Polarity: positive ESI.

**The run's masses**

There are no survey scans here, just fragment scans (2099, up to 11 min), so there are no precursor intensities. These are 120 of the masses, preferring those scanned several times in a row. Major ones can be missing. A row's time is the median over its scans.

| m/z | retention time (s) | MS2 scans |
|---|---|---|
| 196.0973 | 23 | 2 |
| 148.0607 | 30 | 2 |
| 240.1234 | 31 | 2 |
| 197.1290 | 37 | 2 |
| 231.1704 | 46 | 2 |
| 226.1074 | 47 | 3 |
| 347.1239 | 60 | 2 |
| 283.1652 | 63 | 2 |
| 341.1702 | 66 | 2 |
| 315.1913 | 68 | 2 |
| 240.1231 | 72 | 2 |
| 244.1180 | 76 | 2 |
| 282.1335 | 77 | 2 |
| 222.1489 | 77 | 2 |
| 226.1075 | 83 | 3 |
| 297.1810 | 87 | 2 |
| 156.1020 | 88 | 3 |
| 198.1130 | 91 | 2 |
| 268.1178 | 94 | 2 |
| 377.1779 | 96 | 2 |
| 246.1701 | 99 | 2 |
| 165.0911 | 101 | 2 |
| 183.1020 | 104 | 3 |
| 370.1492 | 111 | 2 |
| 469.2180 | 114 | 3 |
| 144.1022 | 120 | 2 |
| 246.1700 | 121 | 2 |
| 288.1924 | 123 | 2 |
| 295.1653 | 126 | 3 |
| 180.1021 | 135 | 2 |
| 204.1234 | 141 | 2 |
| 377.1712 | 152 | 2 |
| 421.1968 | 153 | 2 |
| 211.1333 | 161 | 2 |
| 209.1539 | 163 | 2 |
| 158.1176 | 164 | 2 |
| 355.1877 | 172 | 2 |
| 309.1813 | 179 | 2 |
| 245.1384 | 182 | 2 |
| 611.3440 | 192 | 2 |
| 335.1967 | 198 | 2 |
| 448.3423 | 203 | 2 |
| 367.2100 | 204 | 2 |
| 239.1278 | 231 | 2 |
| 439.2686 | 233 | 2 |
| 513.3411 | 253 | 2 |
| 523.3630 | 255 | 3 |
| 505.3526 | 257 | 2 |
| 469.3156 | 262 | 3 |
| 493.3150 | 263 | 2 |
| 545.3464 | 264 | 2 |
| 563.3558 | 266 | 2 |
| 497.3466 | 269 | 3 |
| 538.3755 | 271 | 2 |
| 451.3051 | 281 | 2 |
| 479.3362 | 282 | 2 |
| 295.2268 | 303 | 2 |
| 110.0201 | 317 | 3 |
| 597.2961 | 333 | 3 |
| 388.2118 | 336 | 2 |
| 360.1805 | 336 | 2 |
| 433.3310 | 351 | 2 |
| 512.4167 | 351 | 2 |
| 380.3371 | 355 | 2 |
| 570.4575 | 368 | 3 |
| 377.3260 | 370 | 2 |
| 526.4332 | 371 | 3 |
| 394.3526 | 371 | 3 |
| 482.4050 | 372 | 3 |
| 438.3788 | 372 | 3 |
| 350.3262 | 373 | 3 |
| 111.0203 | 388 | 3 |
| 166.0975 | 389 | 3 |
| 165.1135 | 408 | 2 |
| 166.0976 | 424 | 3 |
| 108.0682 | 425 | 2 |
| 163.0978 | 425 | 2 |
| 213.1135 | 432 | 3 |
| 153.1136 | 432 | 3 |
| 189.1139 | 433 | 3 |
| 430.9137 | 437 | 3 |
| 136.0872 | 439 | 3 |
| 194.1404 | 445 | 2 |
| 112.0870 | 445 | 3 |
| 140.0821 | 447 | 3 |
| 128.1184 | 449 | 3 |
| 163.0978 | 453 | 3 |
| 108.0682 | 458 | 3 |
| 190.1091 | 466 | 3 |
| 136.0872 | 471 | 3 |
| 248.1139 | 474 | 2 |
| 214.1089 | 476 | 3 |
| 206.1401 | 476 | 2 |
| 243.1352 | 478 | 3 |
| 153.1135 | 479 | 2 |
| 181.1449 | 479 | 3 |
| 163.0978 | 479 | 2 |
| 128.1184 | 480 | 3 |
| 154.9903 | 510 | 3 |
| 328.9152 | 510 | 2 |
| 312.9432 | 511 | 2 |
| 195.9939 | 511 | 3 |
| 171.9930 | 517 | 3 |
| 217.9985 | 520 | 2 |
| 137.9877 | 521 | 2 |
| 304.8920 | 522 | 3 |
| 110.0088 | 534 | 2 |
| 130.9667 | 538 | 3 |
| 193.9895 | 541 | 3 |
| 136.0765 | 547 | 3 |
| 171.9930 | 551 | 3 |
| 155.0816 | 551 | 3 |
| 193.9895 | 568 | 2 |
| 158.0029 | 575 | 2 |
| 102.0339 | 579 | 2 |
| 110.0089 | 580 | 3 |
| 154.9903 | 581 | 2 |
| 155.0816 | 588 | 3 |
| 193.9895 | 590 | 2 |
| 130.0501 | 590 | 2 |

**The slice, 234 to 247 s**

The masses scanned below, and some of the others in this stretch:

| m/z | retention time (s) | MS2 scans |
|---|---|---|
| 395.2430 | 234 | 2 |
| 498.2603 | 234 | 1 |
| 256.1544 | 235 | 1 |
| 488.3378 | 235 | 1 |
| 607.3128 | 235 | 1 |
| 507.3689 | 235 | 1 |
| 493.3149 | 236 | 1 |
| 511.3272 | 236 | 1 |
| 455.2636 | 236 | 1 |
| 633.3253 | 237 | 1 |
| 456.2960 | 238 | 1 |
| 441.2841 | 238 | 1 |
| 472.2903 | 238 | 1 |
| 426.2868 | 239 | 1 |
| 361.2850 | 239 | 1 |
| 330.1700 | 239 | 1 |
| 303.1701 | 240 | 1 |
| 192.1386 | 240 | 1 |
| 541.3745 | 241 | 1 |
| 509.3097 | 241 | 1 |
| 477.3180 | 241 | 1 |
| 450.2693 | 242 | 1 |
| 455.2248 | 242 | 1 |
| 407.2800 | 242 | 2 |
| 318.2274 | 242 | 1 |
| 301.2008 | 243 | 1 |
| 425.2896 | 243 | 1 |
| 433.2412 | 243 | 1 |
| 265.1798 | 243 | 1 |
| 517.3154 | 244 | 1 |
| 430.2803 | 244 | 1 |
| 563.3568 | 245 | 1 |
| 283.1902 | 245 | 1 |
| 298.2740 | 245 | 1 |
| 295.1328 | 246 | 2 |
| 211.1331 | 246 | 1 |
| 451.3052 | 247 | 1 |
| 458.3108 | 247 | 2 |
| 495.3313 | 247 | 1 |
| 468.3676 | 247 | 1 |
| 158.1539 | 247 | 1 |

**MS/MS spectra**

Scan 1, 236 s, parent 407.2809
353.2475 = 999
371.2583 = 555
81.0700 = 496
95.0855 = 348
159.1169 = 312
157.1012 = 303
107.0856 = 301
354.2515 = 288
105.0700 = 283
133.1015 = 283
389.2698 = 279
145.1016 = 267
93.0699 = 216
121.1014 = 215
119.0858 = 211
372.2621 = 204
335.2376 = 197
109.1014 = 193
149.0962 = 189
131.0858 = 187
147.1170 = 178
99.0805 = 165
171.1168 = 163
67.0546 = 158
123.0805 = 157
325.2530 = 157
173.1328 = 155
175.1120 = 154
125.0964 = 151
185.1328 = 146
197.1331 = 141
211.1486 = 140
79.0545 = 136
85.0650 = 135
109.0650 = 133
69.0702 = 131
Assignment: Neutral losses: H2O to 389.2698. C24H39O5+; most likely C24H38O5 as [M+H]+. No structure assigned. Confidence 0.83. Class: Steroids and steroid derivatives.
Chance of each structure for C24H38O5 [M+H]+:
- CC(CCC(=O)O)C1CCC2C3C(=O)C(O)C4CC(O)CCC4(C)C3CCC12C, p=5%
- 3alpha,12beta-Dihydroxy-11-oxo-5beta-cholan-24-oic Acid, CC(CCC(=O)O)C1CCC2C3CCC4CC(O)CCC4(C)C3C(=O)C(O)C12C, p=4%
- CC(CCC(=O)O)C1CCC2C3C(=O)CC4CC(O)CCC4(C)C3C(O)CC12C, p=3%
- CC12CCC(O)CC1C(=O)CC1C2CCC2(C)C(C(CO)CCC(=O)O)CCC12 (in silico), p=3%
- none of these, p=85%

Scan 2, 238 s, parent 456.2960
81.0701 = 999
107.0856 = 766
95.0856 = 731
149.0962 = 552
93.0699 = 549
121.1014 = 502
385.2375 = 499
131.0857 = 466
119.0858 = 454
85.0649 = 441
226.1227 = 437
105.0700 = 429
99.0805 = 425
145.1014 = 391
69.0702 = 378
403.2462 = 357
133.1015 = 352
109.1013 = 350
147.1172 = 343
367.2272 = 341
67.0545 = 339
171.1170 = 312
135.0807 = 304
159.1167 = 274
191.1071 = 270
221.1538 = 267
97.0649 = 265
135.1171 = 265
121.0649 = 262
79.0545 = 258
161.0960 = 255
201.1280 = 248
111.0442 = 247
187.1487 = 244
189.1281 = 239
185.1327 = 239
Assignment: The ion is C24H42NO7+. Confidence 0.96.

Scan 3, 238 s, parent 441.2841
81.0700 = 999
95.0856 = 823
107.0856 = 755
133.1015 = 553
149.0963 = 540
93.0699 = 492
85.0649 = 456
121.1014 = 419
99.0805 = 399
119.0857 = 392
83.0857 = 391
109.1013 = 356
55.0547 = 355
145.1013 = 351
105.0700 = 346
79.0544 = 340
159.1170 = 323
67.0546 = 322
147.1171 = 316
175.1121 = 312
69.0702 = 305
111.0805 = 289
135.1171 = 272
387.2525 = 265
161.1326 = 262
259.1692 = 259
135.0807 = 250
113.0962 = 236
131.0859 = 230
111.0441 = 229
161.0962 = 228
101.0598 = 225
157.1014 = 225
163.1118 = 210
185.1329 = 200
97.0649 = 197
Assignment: Neutral losses: 3 H2O to 387.2525. Tentative composition C24H41O7+. Another ion of the same compound would help confirm this. Confidence 0.88.

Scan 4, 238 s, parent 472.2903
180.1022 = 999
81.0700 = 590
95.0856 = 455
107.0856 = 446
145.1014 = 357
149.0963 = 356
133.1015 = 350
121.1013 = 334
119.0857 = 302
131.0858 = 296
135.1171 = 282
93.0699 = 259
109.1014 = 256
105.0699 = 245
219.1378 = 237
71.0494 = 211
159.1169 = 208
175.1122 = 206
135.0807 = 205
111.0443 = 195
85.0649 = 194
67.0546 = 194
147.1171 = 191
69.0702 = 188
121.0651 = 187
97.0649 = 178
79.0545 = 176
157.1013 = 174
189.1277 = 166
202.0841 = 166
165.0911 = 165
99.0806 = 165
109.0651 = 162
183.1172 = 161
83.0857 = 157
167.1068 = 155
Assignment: Tentative composition C24H42NO8+. Confidence 0.78.

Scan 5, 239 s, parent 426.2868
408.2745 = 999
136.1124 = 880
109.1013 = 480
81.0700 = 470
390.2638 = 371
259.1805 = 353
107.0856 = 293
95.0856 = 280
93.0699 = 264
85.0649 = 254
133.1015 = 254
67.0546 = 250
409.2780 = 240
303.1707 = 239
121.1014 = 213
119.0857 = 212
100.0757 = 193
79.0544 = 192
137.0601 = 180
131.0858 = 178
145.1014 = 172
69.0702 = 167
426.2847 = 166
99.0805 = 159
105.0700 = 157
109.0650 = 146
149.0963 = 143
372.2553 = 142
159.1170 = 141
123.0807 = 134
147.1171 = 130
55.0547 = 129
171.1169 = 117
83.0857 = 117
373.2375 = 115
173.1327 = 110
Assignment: Neutral losses: 3 H2O to 372.2553. C23H40NO6+; most likely C23H39NO6 as [M+H]+. No structure assigned. Confidence 0.77.

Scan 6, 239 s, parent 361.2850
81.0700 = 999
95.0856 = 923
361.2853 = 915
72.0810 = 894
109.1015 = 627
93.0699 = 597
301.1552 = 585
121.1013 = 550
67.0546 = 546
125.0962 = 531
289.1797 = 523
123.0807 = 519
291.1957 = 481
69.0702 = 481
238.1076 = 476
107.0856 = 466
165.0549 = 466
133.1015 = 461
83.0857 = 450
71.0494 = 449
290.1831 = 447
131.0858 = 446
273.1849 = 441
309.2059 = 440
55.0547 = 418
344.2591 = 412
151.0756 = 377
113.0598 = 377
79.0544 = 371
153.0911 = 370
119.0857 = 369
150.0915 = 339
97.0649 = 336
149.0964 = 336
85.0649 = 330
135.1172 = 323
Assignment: Neutral losses: NH3 to 344.2591. Tentative composition C22H37N2O2+. Confidence 0.59.

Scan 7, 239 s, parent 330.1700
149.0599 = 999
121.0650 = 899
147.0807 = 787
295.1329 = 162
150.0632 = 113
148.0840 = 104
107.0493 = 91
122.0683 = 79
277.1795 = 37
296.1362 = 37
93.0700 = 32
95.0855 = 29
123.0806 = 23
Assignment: C19H24NO4+; most likely C19H20O4 as [M+NH4]+. No structure assigned. Confidence 0.99.
Chance of each structure for C19H20O4 [M+NH4]+:
- O=C(CCc1cccc(O)c1)CC(=O)CCc1cccc(O)c1 (in silico), p=21%
- none of these, p=79%

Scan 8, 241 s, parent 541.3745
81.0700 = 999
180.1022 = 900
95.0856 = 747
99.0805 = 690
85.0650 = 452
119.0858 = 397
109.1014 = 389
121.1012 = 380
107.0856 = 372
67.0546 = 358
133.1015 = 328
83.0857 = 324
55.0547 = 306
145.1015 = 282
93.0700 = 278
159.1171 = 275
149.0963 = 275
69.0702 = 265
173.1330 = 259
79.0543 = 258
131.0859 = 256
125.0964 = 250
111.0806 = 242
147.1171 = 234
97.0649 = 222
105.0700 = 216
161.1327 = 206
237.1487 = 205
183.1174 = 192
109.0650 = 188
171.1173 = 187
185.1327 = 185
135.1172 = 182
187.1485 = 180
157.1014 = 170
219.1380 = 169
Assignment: By mass alone: 119.0858 C9H11+, 99.0805 C6H11O+, 95.0856 C7H11+, 85.0650 C5H9O+, 81.0700 C6H9+. No confident formula. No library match.

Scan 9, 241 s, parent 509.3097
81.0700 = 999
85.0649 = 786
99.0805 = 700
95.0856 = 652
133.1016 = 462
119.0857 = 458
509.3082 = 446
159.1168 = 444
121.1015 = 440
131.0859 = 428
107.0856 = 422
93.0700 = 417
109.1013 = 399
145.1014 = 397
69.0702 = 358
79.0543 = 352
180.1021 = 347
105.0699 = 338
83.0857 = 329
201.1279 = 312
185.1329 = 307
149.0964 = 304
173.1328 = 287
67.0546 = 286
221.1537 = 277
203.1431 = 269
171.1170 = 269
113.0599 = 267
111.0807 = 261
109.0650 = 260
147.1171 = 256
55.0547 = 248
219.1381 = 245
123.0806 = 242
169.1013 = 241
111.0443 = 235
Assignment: The ion is C28H45O8+. Confidence 0.92.

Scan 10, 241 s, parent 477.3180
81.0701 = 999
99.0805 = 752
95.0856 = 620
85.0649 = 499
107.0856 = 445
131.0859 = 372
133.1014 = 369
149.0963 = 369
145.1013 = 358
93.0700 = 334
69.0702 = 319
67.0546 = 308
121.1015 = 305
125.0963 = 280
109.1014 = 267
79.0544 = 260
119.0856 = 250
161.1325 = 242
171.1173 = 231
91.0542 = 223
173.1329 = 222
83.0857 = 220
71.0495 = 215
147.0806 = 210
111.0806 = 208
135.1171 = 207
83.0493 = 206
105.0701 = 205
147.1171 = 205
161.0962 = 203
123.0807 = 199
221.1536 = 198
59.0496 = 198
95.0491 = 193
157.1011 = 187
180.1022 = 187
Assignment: The ion is C28H45O6+. Confidence 1.00. Class: Prenol lipids.

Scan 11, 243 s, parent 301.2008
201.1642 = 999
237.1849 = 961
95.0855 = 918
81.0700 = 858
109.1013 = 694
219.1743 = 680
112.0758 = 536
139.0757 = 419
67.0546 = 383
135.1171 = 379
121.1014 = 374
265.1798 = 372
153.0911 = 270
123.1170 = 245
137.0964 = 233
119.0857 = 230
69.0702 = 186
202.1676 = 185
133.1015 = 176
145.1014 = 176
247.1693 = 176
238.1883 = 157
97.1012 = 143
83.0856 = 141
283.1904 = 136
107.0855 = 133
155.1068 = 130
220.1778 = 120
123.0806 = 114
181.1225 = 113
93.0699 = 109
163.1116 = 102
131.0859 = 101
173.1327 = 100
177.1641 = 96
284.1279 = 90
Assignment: C16H29O5+; most likely C16H28O5 as [M+H]+. No structure assigned. Confidence 0.97.
Chance of each structure for C16H28O5 [M+H]+:
- O=C(O)CCCCCCCC(=O)CCCCCCC(=O)O (in silico), p=11%
- none of these, p=89%

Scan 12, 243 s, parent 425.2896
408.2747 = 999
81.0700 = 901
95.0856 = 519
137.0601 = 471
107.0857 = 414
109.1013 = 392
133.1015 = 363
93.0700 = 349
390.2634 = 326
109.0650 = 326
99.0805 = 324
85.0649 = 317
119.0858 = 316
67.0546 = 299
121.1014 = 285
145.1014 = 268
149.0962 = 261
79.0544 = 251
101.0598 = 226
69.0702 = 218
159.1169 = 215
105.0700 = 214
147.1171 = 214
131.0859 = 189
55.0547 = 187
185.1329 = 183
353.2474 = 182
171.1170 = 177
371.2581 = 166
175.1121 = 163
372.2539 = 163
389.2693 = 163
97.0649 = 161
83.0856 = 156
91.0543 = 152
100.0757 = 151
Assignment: Neutral losses: 2 H2O to 389.2693, 3 H2O to 371.2581. C24H41O6+; most likely C24H40O6 as [M+H]+. No structure assigned. Confidence 0.86.

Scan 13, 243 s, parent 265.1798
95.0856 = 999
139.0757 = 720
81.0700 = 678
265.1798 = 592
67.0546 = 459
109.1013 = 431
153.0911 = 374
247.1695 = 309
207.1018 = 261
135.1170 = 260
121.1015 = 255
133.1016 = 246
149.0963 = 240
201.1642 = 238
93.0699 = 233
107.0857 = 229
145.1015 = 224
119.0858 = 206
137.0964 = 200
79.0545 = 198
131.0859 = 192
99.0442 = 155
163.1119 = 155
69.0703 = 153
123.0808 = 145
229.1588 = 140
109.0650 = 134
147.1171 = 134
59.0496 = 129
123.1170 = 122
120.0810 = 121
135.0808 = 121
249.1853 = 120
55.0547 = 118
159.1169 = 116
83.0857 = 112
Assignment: Comes out with scan 11, and the two masses fit one molecule, C16H28O5, as [M+H]+ there and [M+H-2H2O]+ here. The ion is then C16H25O3+.

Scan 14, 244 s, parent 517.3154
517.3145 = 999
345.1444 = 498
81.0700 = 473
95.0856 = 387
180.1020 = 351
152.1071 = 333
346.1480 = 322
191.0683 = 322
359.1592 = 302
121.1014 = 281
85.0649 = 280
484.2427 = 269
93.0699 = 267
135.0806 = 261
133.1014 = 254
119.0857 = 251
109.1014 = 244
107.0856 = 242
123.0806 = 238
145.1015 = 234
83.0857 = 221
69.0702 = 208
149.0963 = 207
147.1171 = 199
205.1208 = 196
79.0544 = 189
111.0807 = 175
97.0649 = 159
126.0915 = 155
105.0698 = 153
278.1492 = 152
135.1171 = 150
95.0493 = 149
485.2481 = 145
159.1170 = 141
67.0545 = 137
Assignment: Tentative composition C28H46NaO7+. Another ion of the same compound would help confirm this. Confidence 0.74.

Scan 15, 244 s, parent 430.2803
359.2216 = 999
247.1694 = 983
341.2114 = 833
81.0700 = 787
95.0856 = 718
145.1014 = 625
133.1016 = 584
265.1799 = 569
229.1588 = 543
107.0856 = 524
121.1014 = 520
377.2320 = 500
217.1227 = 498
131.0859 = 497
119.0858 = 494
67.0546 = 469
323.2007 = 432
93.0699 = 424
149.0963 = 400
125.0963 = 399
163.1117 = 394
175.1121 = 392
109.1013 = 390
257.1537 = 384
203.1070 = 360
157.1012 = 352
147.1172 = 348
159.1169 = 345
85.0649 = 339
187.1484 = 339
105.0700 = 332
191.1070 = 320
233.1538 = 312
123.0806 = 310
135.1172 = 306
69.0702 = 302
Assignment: C22H40NO7+; most likely C22H36O7 as [M+NH4]+. No structure assigned. Confidence 0.92.

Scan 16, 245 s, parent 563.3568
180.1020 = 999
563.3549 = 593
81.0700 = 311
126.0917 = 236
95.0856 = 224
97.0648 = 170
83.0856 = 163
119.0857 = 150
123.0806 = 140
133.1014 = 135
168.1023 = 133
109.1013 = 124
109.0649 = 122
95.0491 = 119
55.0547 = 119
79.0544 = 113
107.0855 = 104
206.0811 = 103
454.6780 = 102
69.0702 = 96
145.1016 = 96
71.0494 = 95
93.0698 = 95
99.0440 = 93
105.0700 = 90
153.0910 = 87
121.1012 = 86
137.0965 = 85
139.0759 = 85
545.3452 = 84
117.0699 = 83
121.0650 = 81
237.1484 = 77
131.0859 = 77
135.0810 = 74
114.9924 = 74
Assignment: By mass alone: 126.0917 C7H12NO+, 97.0648 C6H9O+, 95.0856 C7H11+, 83.0856 C6H11+, 81.0700 C6H9+. No confident formula. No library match.

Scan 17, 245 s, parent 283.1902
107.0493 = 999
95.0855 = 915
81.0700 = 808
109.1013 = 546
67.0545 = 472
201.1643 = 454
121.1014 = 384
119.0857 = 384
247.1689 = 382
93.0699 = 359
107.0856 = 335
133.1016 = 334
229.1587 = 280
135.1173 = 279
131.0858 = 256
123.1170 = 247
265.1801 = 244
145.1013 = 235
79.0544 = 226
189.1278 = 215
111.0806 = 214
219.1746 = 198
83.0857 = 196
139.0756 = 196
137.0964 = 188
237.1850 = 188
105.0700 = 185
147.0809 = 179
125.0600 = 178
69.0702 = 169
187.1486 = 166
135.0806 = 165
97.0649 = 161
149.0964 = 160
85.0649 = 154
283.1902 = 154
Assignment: Appears at about the same time as scan 11, and the two masses fit one molecule, C16H28O5, as [M+H]+ there and [M+H-H2O]+ here. The ion is then C16H27O4+.

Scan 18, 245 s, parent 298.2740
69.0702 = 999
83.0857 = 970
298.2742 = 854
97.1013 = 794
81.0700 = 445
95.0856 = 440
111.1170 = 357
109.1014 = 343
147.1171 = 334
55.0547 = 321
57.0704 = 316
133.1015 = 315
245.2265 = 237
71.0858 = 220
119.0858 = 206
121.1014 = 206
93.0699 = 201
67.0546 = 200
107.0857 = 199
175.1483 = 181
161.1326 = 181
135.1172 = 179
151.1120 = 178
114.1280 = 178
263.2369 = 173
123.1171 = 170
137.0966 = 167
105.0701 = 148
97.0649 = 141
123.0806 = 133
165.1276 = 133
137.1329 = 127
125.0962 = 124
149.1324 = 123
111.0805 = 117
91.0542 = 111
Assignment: The ion is C18H36NO2+. Confidence 1.00.

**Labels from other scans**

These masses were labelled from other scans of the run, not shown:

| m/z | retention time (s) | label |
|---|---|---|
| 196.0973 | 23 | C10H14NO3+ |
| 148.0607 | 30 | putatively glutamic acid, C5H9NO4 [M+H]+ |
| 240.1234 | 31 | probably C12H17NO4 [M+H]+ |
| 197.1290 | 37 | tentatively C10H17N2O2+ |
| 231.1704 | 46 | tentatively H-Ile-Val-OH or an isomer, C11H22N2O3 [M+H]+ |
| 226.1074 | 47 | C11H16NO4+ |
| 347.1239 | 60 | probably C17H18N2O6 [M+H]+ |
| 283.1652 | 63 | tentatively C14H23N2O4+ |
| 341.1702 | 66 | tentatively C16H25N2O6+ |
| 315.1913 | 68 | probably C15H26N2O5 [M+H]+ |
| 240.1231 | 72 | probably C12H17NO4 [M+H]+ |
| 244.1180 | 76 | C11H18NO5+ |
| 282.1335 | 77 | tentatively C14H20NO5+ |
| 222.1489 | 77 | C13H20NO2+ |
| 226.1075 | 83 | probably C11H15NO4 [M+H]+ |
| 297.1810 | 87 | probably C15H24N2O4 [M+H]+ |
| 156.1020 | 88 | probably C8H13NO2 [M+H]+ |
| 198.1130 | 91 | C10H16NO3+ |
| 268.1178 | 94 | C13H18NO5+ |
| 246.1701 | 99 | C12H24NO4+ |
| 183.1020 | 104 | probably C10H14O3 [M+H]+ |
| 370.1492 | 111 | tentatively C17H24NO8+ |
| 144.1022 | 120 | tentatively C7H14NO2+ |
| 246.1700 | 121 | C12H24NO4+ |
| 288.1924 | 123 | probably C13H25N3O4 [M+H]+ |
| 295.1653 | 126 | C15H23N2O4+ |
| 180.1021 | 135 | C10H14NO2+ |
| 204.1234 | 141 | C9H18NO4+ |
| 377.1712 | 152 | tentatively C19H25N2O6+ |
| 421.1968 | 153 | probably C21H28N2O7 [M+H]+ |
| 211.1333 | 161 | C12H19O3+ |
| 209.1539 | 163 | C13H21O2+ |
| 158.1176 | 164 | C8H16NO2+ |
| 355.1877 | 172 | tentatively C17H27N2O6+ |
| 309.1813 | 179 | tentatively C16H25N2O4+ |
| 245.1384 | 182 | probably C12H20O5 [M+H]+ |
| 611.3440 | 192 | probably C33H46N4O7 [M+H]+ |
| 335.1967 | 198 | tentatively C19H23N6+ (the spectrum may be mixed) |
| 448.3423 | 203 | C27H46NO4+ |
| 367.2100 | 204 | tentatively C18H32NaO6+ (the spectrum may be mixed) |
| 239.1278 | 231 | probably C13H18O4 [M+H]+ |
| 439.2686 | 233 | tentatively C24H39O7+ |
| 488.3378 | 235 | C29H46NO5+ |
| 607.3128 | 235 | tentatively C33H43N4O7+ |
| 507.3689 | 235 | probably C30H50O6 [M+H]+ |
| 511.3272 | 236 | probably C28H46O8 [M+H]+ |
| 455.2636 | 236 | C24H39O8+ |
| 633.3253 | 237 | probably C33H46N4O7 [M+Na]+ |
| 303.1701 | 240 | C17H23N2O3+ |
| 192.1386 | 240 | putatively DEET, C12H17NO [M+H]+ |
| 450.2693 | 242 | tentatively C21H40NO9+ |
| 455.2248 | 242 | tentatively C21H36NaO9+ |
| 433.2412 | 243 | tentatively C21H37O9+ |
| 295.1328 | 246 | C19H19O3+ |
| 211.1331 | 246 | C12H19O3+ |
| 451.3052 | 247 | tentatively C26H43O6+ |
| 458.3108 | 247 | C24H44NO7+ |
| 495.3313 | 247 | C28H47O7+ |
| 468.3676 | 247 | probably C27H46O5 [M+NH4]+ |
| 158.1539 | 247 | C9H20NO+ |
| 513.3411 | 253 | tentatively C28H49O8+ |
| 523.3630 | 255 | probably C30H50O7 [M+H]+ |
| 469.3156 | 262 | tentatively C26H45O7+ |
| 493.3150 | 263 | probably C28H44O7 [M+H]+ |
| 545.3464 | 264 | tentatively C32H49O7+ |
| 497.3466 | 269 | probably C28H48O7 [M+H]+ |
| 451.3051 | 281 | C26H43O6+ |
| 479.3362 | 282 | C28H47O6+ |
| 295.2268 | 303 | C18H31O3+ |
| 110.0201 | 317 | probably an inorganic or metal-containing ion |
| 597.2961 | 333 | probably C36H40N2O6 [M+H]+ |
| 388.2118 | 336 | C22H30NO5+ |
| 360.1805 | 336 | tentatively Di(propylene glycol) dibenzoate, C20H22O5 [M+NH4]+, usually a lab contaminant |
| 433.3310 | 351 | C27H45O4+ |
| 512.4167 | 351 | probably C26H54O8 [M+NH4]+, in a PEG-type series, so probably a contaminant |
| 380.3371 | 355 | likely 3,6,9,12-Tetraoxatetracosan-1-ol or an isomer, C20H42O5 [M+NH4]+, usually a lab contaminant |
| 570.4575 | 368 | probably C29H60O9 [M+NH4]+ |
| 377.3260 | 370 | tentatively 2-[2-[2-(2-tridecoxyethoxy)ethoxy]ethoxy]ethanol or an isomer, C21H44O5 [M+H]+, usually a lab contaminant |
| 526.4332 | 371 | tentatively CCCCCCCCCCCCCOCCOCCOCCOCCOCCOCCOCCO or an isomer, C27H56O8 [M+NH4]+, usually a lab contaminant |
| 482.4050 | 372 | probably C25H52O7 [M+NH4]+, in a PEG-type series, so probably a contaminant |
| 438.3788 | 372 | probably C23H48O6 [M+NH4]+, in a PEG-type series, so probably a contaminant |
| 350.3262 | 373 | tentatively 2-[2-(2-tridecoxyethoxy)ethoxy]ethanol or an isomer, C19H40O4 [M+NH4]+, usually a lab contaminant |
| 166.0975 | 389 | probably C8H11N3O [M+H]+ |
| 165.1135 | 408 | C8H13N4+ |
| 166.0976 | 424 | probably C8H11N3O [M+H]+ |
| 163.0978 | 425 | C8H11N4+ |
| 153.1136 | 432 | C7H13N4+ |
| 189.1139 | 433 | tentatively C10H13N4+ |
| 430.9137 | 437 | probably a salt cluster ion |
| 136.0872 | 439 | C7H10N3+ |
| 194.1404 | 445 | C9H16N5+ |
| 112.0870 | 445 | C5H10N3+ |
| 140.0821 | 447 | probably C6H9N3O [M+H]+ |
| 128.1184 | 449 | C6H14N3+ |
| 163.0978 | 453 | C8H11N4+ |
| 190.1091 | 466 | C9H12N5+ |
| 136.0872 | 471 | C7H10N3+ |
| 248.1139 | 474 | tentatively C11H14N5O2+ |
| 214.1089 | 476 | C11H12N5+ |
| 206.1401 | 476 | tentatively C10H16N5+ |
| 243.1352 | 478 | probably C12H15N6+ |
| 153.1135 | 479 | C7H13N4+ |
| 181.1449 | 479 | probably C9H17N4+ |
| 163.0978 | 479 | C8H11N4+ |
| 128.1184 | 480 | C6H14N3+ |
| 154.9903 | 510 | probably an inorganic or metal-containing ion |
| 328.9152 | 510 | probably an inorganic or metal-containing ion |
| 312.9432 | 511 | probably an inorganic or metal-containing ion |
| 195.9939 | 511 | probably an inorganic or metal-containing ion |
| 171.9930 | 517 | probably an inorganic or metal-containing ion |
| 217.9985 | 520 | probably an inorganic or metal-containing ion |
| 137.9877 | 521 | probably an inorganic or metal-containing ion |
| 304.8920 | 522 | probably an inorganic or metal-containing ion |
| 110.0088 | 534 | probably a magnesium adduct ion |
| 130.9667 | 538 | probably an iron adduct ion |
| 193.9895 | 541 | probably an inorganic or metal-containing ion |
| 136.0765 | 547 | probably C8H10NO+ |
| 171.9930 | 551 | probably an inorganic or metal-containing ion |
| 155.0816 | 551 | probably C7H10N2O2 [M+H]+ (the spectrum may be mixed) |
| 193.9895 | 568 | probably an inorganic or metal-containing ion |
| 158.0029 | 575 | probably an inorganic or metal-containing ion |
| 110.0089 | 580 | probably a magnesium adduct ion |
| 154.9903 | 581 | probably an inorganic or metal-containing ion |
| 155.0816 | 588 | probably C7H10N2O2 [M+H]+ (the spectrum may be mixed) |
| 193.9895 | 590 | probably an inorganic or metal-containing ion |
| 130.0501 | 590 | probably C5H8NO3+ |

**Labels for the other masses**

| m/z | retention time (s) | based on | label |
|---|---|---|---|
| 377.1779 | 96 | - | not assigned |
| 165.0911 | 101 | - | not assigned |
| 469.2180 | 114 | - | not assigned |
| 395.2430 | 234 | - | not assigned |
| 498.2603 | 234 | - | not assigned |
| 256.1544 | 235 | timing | probably [M+NH4]+ of the molecule that gives 239.1278 (C13H18O4) |
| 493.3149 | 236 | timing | probably [M+H-H2O]+ of the molecule that gives 511.3272 (C28H46O8) |
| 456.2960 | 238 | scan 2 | C24H42NO7+ |
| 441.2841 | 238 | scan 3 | tentatively C24H41O7+ |
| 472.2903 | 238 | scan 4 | tentatively C24H42NO8+ |
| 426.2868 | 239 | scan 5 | probably C23H39NO6 [M+H]+ |
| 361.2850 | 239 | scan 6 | tentatively C22H37N2O2+ |
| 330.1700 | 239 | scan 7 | probably C19H20O4 [M+NH4]+ |
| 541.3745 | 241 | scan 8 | not assigned |
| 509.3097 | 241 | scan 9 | C28H45O8+ |
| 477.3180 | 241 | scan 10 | C28H45O6+ |
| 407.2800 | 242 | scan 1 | probably C24H38O5 [M+H]+ |
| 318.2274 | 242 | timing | probably [M+NH4]+ of the molecule that gives 301.2008 (C16H28O5) |
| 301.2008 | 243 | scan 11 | probably C16H28O5 [M+H]+ |
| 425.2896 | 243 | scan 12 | probably C24H40O6 [M+H]+ |
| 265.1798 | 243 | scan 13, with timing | probably [M+H-2H2O]+ of the molecule that gives 301.2008 (C16H28O5) |
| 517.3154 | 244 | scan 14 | tentatively C28H46NaO7+ |
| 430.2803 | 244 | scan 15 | probably C22H36O7 [M+NH4]+ |
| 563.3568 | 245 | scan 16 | not assigned |
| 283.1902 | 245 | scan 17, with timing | probably [M+H-H2O]+ of the molecule that gives 301.2008 (C16H28O5) |
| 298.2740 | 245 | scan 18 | C18H36NO2+ |
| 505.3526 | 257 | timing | probably [M+H-H2O]+ of the molecule that gives 523.3630 (C30H50O7) |
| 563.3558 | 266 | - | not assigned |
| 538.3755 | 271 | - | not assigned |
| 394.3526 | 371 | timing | probably [M+NH4]+ of the molecule that gives 377.3260 (C21H44O5), usually a lab contaminant |
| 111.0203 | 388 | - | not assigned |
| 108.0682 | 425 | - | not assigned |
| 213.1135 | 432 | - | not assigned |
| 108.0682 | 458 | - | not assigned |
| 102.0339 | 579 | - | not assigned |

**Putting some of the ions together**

- At 231 s, 2 masses probably come from one molecule, C13H18O4: 239.1278 [M+H]+ and 256.1544 [M+NH4]+.
- At 236 s, 2 masses probably come from one molecule, C28H46O8: 511.3272 [M+H]+ and 493.3149 [M+H-H2O]+.
- At 243 s, 4 masses probably come from one molecule, C16H28O5: 301.2008 [M+H]+, 318.2274 [M+NH4]+, 283.1902 [M+H-H2O]+ and 265.1798 [M+H-2H2O]+.
- At 255 s, 2 masses probably come from one molecule, C30H50O7: 523.3630 [M+H]+ and 505.3526 [M+H-H2O]+.
- At 370 s, 2 masses probably come from one molecule, tentatively 2-[2-[2-(2-tridecoxyethoxy)ethoxy]ethoxy]ethanol or an isomer (C21H44O5), usually a lab contaminant: 377.3260 [M+H]+ and 394.3526 [M+NH4]+.